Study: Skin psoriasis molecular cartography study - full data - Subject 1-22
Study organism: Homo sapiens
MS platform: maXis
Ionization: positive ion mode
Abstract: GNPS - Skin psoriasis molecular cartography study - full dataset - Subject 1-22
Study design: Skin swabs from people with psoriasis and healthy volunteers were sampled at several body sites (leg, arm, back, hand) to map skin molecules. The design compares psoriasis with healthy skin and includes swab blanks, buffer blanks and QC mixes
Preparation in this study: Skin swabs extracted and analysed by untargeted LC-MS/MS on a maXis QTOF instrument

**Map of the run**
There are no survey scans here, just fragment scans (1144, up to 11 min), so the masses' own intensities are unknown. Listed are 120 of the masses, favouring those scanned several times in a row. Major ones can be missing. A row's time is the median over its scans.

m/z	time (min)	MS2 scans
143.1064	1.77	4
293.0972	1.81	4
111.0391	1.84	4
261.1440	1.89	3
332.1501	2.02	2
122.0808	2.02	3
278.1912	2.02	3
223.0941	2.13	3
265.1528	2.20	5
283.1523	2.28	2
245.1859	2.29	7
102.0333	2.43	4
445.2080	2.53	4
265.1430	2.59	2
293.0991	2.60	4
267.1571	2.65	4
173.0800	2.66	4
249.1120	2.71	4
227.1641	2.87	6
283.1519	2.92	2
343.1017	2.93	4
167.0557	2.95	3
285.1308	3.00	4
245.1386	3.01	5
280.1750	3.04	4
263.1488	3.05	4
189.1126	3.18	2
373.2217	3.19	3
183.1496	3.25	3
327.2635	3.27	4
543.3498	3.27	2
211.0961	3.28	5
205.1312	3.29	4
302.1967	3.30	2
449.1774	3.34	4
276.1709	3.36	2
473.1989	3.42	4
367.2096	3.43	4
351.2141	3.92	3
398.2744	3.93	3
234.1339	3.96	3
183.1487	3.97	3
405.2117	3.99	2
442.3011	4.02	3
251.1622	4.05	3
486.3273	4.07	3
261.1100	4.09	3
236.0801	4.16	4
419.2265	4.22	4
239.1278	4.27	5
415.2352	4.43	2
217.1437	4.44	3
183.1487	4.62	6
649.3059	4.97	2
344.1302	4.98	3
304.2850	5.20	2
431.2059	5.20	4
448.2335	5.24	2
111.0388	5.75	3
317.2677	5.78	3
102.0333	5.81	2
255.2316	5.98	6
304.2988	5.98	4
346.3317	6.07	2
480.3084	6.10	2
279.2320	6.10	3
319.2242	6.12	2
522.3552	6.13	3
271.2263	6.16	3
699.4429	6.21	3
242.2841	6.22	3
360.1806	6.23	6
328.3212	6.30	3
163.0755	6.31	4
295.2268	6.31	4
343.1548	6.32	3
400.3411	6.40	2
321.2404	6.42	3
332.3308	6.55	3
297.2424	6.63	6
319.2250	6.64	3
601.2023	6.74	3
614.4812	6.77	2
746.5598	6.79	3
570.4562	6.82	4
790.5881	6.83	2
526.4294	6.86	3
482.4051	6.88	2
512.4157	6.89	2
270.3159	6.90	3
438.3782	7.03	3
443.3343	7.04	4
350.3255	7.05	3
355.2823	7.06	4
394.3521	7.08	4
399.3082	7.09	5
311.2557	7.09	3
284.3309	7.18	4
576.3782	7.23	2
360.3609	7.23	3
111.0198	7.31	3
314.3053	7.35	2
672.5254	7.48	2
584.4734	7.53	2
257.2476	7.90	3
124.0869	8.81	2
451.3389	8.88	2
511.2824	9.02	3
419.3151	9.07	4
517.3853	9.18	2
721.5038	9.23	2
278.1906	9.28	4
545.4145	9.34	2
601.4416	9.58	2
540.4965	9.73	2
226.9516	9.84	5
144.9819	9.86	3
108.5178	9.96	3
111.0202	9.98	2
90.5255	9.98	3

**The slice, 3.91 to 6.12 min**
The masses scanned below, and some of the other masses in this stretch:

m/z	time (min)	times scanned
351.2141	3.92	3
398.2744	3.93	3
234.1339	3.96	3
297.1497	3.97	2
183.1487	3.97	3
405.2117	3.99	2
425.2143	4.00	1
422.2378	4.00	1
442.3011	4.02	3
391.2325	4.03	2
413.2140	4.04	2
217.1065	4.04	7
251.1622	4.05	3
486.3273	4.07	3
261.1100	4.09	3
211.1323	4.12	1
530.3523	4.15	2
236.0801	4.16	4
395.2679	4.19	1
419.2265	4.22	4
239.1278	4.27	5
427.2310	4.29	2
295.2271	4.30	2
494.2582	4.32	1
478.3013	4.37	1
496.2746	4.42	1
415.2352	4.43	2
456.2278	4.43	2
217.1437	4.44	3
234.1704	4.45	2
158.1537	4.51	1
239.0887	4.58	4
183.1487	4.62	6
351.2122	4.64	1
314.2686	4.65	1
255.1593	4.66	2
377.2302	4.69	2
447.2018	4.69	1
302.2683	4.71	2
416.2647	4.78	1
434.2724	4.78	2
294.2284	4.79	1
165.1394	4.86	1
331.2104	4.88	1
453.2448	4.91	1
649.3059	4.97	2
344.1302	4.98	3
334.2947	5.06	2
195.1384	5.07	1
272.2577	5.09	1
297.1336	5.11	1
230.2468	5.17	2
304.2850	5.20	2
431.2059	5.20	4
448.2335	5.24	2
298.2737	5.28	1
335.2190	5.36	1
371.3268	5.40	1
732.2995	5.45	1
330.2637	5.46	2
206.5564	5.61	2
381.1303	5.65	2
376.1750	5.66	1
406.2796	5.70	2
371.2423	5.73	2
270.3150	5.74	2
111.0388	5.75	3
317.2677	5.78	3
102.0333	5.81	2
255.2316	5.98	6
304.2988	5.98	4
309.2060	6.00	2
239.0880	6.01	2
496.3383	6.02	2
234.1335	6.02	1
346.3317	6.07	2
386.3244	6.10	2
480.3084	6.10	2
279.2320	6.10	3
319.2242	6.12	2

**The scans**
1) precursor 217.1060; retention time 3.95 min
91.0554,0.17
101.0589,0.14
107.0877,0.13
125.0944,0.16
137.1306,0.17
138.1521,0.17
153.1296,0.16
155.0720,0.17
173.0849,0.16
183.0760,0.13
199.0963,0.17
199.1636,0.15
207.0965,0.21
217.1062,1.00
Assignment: Best ion formula, uncertain: C10H17O5+. Another ion of the same compound would help confirm this. Some main peaks are unassigned, so the spectrum may be mixed.

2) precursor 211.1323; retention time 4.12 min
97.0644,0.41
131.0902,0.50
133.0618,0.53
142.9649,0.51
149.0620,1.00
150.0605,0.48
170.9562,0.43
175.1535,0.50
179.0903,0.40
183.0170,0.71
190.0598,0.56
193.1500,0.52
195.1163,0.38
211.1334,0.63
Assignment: The ion is C12H19O3+. This scan alone may not settle the call. Some main peaks are unassigned, so the spectrum may be mixed.

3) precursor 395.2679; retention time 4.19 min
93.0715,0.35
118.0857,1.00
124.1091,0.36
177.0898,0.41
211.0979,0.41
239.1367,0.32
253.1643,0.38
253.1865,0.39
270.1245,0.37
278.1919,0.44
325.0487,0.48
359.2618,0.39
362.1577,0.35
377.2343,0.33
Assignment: Fragments with one fitting formula: 118.0857 C5H12NO2+. No formula scored well. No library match.

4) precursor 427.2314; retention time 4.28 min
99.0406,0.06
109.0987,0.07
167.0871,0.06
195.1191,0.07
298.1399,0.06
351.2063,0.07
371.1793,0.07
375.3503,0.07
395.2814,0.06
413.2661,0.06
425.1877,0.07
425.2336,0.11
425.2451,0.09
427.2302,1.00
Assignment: Best ion formula, uncertain: C20H36NaO8+. Another ion of the same compound would help confirm this.

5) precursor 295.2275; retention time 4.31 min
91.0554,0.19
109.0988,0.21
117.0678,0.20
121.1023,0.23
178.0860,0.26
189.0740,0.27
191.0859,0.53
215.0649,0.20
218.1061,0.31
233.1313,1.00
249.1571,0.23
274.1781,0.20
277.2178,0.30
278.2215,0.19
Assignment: Best ion formula, uncertain: C18H31O3+. Some main peaks are unassigned, so the spectrum may be mixed.

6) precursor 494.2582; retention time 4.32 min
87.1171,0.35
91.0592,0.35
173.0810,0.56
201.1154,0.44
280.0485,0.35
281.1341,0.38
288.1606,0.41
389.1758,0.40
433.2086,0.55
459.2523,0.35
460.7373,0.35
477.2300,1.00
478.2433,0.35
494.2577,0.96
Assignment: The ion is C22H40NO11+. This scan alone may not settle the call.

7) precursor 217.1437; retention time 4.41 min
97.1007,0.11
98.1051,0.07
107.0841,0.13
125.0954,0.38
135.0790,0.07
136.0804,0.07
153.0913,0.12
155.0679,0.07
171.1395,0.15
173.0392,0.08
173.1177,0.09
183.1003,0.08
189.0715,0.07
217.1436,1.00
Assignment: Likely formula C11H20O4 ([M+H]+, ion C11H21O4+).

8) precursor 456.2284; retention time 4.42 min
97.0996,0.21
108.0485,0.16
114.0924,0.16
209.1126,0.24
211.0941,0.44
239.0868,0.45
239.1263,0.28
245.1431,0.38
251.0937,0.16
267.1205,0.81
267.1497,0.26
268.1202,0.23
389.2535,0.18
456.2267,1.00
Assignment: Fragments with one fitting formula: 114.0924 C6H12NO+. No formula scored well. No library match.

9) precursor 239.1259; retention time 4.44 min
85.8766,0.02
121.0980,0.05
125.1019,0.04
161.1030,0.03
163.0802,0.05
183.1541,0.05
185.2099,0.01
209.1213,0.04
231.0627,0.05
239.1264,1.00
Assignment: Best ion formula, uncertain: C13H19O4+. This scan alone may not settle the call.

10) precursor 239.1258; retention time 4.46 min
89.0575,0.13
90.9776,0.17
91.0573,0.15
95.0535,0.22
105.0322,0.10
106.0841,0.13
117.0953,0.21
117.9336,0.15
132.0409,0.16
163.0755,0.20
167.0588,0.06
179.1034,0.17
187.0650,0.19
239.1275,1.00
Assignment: Best ion formula, uncertain: C13H19O4+. This scan alone may not settle the call.

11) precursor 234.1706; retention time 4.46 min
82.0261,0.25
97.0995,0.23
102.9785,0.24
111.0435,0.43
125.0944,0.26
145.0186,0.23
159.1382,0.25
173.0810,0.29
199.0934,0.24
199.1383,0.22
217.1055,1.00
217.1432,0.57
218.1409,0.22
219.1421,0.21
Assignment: Comes out with scan 7, and together they fit one molecule, C11H20O4, as [M+H]+ there and [M+NH4]+ here. So this ion is probably C11H24NO4+.

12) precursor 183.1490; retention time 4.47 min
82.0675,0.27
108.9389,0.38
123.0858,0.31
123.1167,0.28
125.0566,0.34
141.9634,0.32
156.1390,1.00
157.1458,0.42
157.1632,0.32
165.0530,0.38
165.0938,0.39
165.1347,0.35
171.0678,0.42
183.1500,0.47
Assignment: Best ion formula, uncertain: C10H19N2O+. Some main peaks are unassigned, so the spectrum may be mixed.

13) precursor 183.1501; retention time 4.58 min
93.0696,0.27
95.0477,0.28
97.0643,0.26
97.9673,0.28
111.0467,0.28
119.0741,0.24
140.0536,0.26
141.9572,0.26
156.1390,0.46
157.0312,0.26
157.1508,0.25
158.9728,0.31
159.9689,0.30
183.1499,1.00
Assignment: Best ion formula, uncertain: C10H19N2O+. This scan alone may not settle the call. Some main peaks are unassigned, so the spectrum may be mixed.

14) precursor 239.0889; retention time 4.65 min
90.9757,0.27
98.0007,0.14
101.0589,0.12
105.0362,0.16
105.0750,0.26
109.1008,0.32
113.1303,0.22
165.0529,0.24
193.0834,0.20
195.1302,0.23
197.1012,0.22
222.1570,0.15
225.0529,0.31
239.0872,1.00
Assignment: Best ion formula, uncertain: C10H16NaO5+. Another ion of the same compound would help confirm this.

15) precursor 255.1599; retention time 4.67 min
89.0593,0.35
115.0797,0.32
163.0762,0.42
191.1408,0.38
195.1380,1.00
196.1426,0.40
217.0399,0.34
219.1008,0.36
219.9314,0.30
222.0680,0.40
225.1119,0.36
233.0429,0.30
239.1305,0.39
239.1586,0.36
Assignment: Mass differences fit C2H4O2 to 195.1380. Fragments with one fitting formula: 89.0593 C4H9O2+. No formula scored well. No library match.

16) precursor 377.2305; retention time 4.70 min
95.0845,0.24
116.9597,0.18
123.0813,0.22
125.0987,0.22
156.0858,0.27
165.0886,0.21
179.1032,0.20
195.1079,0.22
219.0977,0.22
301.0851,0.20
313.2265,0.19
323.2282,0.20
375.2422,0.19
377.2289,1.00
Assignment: Fragments with one fitting formula: 123.0813 C8H11O+. No formula scored well. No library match.

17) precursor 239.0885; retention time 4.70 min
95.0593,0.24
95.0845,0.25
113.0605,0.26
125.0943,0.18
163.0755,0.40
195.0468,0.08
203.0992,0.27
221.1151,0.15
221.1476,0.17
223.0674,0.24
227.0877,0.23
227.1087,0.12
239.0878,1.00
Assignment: [M+Na]+ of C10H16O5, probably Lactone G (AA-DEG), O=C1CCCCC(=O)OCCOCCO1. Another ion of the same compound would help confirm this. Estimated probability 0.74.
Peak assignments: m/z 239.0878 precursor; m/z 163.0755 C10H11O2+; m/z 125.0943 C6H14NaO+; m/z 113.0605 C6H9O2+; m/z 95.0845 C7H11+

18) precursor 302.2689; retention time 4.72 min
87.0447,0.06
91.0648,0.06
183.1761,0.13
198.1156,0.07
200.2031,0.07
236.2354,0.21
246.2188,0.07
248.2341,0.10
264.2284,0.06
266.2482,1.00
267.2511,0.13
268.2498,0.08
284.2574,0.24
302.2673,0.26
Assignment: Best ion formula, uncertain: C17H36NO3+. This scan alone may not settle the call. Estimated probability 0.78.
Peak assignments: m/z 302.2673 precursor; m/z 284.2574 C17H34NO2+ loss of H2O; m/z 266.2482 C17H32NO+ loss of 2 H2O; m/z 236.2354 C16H30N+; m/z 87.0447 C4H7O2+
Possible structures for C17H35NO3 [M+H]+ (probability): 2-dodecyl-5-(hydroxymethyl)pyrrolidine-3,4-diol, CCCCCCCCCCCCC1NC(CO)C(O)C1O, p=12%; 2-(hydroxymethyl)-6-undecylpiperidine-3,4-diol, CCCCCCCCCCCC1CC(O)C(O)C(CO)N1, p=8%; 2-(1-hydroxytridecyl)pyrrolidine-3,4-diol, CCCCCCCCCCCCC(O)C1NCC(O)C1O, p=6%; 2-dodecylpiperidine-3,4,5-triol, CCCCCCCCCCCCC1NCC(O)C(O)C1O, p=4%; none of these, p=70%

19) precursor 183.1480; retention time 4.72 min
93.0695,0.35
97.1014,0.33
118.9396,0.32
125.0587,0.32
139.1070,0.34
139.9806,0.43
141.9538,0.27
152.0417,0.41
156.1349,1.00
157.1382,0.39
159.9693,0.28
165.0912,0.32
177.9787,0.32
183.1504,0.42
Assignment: Fragments with one fitting formula: 97.1014 C7H13+, 93.0695 C7H9+. No formula scored well. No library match.

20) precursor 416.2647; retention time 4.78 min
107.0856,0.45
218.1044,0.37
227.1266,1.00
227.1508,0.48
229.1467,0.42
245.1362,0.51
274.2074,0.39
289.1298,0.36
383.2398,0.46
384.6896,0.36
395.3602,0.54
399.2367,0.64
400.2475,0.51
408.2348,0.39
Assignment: Mass differences fit NH3 to 399.2367. Fragments with one fitting formula: 107.0856 C8H11+. No formula scored well. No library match.

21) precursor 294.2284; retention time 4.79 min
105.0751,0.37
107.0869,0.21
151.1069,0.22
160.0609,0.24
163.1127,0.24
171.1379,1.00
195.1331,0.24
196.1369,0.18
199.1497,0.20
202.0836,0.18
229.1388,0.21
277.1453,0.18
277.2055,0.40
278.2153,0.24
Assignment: No formula scored well. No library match.

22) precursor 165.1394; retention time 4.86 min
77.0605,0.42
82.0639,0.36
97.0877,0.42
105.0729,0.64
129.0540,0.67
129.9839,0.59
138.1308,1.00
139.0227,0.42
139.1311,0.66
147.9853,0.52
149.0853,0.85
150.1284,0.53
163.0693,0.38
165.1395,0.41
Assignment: Best ion formula, uncertain: C10H17N2+. This scan alone may not settle the call. Some main peaks are unassigned, so the spectrum may be mixed.

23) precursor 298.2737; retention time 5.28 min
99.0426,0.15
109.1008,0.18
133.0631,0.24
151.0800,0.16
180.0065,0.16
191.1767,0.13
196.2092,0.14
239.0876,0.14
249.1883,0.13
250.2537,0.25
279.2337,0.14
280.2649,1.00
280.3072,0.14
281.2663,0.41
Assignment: The ion is C18H36NO2+. Some main peaks are unassigned, so the spectrum may be mixed.

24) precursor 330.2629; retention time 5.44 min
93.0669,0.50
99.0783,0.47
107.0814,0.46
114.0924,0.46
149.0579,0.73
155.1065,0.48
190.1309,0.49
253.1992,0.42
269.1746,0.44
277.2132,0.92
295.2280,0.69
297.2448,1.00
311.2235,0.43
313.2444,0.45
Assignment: Best ion formula, uncertain: C18H36NO4+. Some main peaks are unassigned, so the spectrum may be mixed.

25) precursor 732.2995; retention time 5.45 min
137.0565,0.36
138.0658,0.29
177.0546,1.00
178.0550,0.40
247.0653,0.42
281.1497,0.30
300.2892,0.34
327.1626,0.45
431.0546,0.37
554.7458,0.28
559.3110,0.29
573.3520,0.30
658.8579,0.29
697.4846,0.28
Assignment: Best ion formula, uncertain: C40H46NO12+. Another ion of the same compound would help confirm this.

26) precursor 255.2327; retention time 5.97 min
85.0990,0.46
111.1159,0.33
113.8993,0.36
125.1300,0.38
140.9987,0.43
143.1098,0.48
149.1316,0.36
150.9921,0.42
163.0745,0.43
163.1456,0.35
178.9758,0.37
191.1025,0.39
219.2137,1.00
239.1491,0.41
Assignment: Best ion formula, uncertain: C16H31O2+. Some main peaks are unassigned, so the spectrum may be mixed.

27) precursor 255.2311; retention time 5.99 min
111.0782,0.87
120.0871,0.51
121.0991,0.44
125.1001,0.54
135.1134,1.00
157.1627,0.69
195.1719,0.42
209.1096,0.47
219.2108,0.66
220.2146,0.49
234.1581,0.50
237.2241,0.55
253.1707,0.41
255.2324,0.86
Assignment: Best ion formula, uncertain: C16H31O2+. Some main peaks are unassigned, so the spectrum may be mixed.

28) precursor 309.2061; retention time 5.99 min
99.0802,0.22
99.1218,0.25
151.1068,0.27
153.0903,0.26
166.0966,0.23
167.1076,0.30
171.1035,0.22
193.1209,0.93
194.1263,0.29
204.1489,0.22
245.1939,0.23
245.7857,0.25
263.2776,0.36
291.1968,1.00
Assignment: Tentatively the lipid FA 18:4;O2 (C18H28O4, [M+H]+).

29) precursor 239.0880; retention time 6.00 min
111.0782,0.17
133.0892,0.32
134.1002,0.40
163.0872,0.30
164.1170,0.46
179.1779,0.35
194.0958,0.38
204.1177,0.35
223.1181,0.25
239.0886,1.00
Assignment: The ion is C10H16NaO5+. Another ion of the same compound would help confirm this. Some main peaks are unassigned, so the spectrum may be mixed.

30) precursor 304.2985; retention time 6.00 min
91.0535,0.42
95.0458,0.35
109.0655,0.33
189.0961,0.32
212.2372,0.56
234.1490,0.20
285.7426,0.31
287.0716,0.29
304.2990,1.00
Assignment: Best ion formula, uncertain: C21H38N+.

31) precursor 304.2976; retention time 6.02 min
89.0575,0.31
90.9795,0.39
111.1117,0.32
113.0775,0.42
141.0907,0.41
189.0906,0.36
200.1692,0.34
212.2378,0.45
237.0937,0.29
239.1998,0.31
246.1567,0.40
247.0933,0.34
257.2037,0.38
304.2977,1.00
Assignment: Best ion formula, uncertain: C21H38N+. This scan alone may not settle the call. Some main peaks are unassigned, so the spectrum may be mixed.

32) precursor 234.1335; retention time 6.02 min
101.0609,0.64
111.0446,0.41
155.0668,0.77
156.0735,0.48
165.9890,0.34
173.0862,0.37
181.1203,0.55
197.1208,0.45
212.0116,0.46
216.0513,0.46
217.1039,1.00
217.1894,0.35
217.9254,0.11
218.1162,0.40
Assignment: The ion is C10H20NO5+. Some main peaks are unassigned, so the spectrum may be mixed.

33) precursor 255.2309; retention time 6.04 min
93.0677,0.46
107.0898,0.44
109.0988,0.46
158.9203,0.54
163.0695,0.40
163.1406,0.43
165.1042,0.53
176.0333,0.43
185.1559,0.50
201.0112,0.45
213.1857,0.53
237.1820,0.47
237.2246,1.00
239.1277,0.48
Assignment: Best ion formula, uncertain: C16H31O2+. Some main peaks are unassigned, so the spectrum may be mixed.

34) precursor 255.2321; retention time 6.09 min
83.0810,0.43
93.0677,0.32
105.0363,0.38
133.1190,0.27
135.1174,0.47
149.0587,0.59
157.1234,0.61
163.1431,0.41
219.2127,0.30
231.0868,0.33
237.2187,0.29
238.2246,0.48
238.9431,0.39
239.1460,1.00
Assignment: Best ion formula, uncertain: C16H31O2+. Some main peaks are unassigned, so the spectrum may be mixed.

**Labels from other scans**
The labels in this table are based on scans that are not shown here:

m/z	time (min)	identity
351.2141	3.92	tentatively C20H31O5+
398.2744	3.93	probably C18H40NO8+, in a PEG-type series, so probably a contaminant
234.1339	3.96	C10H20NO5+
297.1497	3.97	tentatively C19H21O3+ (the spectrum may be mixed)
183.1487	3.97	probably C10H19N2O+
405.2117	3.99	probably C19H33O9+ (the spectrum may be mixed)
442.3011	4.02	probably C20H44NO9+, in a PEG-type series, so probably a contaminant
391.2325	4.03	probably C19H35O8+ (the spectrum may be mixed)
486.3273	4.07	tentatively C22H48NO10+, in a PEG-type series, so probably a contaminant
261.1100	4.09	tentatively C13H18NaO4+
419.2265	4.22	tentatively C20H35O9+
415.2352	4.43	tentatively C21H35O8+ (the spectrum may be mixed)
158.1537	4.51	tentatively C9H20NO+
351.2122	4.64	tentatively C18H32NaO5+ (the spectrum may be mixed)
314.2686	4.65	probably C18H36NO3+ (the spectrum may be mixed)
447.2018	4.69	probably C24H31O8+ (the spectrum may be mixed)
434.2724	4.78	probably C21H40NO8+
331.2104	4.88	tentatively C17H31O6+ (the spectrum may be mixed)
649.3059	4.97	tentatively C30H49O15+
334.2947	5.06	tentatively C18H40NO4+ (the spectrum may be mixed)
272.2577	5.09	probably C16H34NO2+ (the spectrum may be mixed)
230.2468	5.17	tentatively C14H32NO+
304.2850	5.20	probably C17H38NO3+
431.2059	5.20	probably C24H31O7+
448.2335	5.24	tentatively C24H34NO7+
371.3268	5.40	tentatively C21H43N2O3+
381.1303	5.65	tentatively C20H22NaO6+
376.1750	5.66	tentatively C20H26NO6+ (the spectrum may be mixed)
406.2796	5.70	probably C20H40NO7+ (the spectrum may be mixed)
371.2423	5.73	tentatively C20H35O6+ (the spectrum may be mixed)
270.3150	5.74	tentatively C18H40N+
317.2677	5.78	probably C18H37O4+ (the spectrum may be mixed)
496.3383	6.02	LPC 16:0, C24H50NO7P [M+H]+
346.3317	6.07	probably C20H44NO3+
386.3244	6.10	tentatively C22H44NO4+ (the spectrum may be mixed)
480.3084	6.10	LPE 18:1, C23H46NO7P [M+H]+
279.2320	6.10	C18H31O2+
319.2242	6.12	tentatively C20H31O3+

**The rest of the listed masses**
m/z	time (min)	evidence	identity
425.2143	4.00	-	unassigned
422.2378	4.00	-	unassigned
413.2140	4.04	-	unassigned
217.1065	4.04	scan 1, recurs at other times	tentatively C10H17O5+ (the spectrum may be mixed) (perhaps background, or a peak's tail)
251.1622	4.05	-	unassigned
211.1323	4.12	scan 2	probably C12H19O3+ (the spectrum may be mixed)
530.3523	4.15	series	probably a PEG-type polymer or detergent, one of a series with steps of C2H4O
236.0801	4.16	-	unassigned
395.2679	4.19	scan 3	unassigned
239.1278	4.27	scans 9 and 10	tentatively C13H19O4+
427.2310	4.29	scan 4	tentatively C20H36NaO8+
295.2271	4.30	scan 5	tentatively C18H31O3+ (the spectrum may be mixed)
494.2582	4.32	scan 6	probably C22H40NO11+
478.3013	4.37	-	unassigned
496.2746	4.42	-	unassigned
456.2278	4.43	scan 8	unassigned
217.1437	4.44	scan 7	probably C11H20O4 [M+H]+
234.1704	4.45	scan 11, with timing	probably [M+NH4]+ of the molecule that gives 217.1437 (C11H20O4)
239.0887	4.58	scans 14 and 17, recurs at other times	likely Lactone G (AA-DEG), C10H16O5 [M+Na]+, usually a lab contaminant (perhaps background, or a peak's tail)
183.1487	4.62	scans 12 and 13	tentatively C10H19N2O+ (the spectrum may be mixed)
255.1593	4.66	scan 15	unassigned
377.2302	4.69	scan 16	unassigned
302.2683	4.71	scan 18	tentatively C17H36NO3+
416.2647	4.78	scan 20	unassigned
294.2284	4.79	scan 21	unassigned
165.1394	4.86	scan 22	tentatively C10H17N2+ (the spectrum may be mixed)
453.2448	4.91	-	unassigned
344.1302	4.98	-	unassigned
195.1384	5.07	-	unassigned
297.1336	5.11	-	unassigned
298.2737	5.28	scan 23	probably C18H36NO2+ (the spectrum may be mixed)
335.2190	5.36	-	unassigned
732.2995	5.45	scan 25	tentatively C40H46NO12+
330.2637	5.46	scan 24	tentatively C18H36NO4+ (the spectrum may be mixed)
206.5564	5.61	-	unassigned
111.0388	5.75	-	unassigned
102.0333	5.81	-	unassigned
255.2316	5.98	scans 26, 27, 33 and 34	tentatively C16H31O2+ (the spectrum may be mixed)
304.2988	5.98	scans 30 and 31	tentatively C21H38N+
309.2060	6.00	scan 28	tentatively FA 18:4;O2, C18H28O4 [M+H]+
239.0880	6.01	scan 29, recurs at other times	probably C10H16NaO5+ (the spectrum may be mixed) (perhaps background, or a peak's tail)
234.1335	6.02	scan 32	probably C10H20NO5+ (the spectrum may be mixed)

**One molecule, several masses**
- At 4.44 min, 2 masses probably come from one molecule, C11H20O4: 217.1437 [M+H]+ and 234.1704 [M+NH4]+.